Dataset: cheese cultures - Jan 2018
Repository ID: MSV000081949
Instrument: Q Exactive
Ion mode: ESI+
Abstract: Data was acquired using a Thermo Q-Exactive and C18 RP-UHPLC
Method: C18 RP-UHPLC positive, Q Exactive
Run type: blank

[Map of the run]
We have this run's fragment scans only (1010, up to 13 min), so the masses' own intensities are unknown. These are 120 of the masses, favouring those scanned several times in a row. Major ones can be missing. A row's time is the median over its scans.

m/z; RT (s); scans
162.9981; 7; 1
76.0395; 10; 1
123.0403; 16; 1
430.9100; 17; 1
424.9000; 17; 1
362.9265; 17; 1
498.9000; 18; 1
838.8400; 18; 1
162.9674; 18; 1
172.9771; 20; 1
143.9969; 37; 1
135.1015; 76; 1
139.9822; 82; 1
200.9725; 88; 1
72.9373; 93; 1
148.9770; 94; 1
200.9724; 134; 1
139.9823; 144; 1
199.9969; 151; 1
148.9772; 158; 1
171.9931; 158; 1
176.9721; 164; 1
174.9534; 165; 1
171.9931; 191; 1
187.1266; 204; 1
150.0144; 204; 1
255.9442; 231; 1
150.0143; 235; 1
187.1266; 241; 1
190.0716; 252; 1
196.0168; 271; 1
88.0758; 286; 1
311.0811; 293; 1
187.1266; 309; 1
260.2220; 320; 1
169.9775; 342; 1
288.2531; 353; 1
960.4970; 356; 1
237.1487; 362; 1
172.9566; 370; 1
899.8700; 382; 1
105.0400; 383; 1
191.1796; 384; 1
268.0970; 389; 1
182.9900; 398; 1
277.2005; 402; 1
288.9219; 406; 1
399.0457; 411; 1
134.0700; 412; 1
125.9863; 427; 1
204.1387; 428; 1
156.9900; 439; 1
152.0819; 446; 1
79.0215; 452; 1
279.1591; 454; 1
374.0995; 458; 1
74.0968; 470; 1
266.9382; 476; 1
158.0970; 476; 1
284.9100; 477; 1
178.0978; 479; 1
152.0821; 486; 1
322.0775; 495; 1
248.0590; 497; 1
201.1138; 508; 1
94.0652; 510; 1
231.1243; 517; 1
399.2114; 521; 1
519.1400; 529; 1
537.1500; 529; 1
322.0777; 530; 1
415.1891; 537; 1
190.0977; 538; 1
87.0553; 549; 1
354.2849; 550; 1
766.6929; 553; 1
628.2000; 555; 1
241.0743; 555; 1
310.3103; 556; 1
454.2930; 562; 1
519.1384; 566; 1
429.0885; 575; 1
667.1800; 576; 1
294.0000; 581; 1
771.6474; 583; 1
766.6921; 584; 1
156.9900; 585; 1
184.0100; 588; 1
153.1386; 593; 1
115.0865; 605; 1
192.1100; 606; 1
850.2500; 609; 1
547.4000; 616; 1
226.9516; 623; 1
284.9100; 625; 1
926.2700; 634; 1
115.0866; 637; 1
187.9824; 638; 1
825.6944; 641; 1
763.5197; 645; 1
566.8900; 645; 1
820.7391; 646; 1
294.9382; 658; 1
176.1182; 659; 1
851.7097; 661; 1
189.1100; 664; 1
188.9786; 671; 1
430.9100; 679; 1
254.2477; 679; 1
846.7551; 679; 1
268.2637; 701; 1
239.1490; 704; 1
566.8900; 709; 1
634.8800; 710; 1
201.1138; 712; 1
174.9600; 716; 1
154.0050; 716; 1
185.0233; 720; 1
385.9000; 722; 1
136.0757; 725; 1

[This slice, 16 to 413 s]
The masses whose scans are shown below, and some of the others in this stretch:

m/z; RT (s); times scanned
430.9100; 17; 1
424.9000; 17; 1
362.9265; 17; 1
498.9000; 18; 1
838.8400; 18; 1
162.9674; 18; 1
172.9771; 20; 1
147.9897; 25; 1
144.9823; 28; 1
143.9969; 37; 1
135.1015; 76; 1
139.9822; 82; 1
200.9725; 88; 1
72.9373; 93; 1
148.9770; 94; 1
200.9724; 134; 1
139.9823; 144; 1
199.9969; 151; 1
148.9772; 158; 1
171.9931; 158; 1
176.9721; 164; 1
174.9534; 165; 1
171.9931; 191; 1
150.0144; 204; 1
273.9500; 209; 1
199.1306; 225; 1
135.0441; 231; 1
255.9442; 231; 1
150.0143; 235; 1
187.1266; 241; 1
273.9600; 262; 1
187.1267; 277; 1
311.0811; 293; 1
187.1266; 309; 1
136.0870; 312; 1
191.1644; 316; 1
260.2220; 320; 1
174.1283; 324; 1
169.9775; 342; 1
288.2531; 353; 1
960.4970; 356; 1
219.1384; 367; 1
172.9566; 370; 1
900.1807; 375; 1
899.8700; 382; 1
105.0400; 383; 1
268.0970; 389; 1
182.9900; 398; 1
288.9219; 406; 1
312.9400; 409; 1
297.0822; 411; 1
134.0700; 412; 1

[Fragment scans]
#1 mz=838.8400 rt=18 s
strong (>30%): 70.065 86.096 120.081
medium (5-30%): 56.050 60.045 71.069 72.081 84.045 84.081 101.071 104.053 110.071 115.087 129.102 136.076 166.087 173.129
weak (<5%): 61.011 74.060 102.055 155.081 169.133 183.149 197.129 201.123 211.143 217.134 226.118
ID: Fragments with one fitting formula: 120.081 C8H10N+, 86.096 C5H12N+, 84.045 C4H6NO+, 72.081 C4H10N+, 70.065 C4H8N+. Often a marker: 120.081 (phenylalanine immonium), 86.096 (leucine or isoleucine immonium), 84.045 (glutamate or glutamine fragment); isomers are possible. No confident formula. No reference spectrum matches.

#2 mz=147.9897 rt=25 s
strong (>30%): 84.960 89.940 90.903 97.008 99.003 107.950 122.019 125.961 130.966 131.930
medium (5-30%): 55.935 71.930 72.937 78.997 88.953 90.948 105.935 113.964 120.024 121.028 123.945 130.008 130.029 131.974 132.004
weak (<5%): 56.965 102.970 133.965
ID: Reads as inorganic or metal-containing ion. Confidence 0.80.

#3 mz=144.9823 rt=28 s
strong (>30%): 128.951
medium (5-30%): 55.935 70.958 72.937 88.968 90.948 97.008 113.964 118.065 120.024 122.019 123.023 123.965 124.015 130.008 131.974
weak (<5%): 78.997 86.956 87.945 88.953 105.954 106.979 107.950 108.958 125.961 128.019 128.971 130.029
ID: Reads as inorganic or metal-containing ion. Confidence 0.80.

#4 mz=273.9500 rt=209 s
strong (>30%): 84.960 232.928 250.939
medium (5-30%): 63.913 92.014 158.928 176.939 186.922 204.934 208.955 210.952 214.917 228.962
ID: Reads as inorganic or metal-containing ion. Confidence 0.80.

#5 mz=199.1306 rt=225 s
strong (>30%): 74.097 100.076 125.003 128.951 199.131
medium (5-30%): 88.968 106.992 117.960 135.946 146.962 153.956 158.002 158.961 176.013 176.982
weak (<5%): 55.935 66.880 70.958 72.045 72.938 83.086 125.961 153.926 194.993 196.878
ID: Fragments with one fitting formula: 74.097 C4H12N+. No confident formula. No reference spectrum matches.

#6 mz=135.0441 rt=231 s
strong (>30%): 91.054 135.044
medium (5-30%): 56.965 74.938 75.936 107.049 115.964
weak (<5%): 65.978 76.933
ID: Assigned product ions: 107.049 C7H7O+, 91.054 C7H7+. The ion is C8H7O2+. Confidence 1.00.

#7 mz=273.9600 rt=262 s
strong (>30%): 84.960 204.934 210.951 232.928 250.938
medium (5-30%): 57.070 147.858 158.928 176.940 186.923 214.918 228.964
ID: Reads as inorganic or metal-containing ion. Confidence 0.80.

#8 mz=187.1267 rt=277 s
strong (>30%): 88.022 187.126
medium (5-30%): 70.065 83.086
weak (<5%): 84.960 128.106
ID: Fragment formulas: 88.022 C3H6NS+, 83.086 C6H11+, 70.065 C4H8N+. Likely formula C9H18N2S ([M+H]+, ion C9H19N2S+). Confidence 0.93.
Structure candidates for C9H18N2S [M+H]+, most likely first: 3-cyclohexyl-1,1-dimethylthiourea, CN(C)C(=S)NC1CCCCC1, p=28% | 1-cyclohexyl-3-ethylthiourea, CCNC(=S)NC1CCCCC1, p=4% | other, p=68%

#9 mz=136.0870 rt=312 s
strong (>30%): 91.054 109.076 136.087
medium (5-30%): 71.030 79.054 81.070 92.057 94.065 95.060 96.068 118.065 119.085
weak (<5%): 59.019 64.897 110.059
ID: Precursor loses HCN to 109.076. Fragment formulas: 109.076 C6H9N2+, 95.060 C5H7N2+, 94.065 C6H8N+, 81.070 C6H9+, 79.054 C6H7+. The ion is C7H10N3+.

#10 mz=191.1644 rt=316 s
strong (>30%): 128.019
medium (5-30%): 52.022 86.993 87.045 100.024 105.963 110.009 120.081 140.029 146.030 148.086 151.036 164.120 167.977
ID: No confident formula. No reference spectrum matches.

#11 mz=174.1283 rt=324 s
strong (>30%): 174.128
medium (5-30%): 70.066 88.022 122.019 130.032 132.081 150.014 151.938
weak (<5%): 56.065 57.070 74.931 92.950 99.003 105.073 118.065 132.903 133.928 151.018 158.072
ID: Precursor loses C3H6 to 132.081, C4H8 to 118.065. Tentative composition C12H16N+. The call may need more than this one scan.

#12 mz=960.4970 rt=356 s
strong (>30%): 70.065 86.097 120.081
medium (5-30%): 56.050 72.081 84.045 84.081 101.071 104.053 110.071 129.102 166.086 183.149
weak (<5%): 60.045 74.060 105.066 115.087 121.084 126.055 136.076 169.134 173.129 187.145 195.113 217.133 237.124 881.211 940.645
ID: Fragments with one fitting formula: 120.081 C8H10N+, 86.097 C5H12N+, 84.081 C5H10N+, 84.045 C4H6NO+, 70.065 C4H8N+. Often a marker: 120.081 (phenylalanine immonium), 86.097 (leucine or isoleucine immonium), 84.081 (lysine or pipecolate immonium); isomers are possible. No confident formula. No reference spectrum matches.

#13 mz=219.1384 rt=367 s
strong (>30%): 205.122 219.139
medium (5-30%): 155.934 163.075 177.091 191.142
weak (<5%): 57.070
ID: Fragment formulas: 205.122 C13H17O2+, 177.091 C11H13O2+, 163.075 C10H11O2+. The ion is C14H19O2+. Confidence 0.99.

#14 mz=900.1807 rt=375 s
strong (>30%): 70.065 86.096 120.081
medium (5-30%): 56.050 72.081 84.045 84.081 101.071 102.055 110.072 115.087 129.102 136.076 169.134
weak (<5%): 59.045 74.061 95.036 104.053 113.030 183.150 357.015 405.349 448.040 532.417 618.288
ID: Fragments with one fitting formula: 120.081 C8H10N+, 86.096 C5H12N+, 84.045 C4H6NO+, 72.081 C4H10N+, 70.065 C4H8N+. Often a marker: 120.081 (phenylalanine immonium), 86.096 (leucine or isoleucine immonium), 84.045 (glutamate or glutamine fragment); isomers are possible. No confident formula. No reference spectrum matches.

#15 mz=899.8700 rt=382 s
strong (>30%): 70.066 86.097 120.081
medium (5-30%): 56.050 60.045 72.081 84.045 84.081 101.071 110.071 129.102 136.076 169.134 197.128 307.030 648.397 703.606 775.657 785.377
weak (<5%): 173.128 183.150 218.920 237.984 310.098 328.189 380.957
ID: Fragments with one fitting formula: 120.081 C8H10N+, 86.097 C5H12N+, 84.081 C5H10N+, 84.045 C4H6NO+, 70.066 C4H8N+. Often a marker: 120.081 (phenylalanine immonium), 86.097 (leucine or isoleucine immonium), 84.081 (lysine or pipecolate immonium); isomers are possible. No confident formula. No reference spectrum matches.

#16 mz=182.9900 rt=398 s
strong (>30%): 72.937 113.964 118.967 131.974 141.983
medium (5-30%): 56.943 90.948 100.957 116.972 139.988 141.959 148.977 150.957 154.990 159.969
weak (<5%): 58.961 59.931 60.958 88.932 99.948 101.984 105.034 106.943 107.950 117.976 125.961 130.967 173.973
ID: Reads as inorganic or metal-containing ion. Confidence 0.80.

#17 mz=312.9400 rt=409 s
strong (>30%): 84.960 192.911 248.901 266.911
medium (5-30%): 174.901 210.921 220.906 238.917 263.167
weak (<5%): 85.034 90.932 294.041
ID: Reads as inorganic or metal-containing ion. Confidence 0.80.

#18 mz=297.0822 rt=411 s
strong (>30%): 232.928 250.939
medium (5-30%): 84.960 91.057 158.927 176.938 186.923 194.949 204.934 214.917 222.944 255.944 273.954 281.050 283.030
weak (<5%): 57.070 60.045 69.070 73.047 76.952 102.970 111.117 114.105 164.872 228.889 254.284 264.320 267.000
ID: Probably not a sample metabolite as such: iron adduct ion, FeC10H25O4S+. Confidence 0.56.

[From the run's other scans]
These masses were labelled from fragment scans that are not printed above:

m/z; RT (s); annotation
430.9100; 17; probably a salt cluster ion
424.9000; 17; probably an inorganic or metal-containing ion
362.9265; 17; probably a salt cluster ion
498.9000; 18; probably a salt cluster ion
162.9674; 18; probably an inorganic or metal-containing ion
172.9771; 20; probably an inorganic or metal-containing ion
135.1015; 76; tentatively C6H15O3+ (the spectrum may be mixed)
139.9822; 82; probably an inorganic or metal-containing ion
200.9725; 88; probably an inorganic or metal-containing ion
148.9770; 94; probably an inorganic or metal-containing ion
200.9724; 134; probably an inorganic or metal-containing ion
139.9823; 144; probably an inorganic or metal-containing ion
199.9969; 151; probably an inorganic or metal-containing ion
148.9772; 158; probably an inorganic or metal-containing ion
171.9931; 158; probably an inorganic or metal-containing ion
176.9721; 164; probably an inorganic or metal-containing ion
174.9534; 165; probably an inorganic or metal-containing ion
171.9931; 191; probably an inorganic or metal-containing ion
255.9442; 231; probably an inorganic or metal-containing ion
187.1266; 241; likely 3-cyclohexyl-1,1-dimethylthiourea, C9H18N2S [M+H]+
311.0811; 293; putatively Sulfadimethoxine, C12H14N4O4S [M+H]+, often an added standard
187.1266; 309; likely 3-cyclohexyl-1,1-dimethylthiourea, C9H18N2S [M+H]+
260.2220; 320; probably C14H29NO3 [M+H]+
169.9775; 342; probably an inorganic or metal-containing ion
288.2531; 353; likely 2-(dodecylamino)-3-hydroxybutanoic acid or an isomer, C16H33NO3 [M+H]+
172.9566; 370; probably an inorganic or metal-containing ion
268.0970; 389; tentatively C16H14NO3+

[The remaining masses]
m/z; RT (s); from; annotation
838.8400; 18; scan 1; unlabelled
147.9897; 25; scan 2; probably an inorganic or metal-containing ion
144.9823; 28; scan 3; probably an inorganic or metal-containing ion
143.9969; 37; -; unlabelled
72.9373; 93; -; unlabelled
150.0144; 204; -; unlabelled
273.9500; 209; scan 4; probably an inorganic or metal-containing ion
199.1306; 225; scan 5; unlabelled
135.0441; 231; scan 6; C8H7O2+
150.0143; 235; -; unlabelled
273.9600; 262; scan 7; probably an inorganic or metal-containing ion
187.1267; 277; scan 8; probably C9H18N2S [M+H]+
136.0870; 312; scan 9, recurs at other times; probably C7H10N3+ (perhaps background, or a peak's tail)
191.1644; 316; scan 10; unlabelled
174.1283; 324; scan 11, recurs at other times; tentatively C12H16N+ (perhaps background, or a peak's tail)
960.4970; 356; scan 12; unlabelled
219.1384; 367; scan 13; C14H19O2+
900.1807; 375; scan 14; unlabelled
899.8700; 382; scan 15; unlabelled
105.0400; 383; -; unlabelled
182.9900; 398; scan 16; probably an inorganic or metal-containing ion
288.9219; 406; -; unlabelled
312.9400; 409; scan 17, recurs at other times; probably an inorganic or metal-containing ion (perhaps background, or a peak's tail)
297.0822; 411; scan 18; probably an iron adduct ion
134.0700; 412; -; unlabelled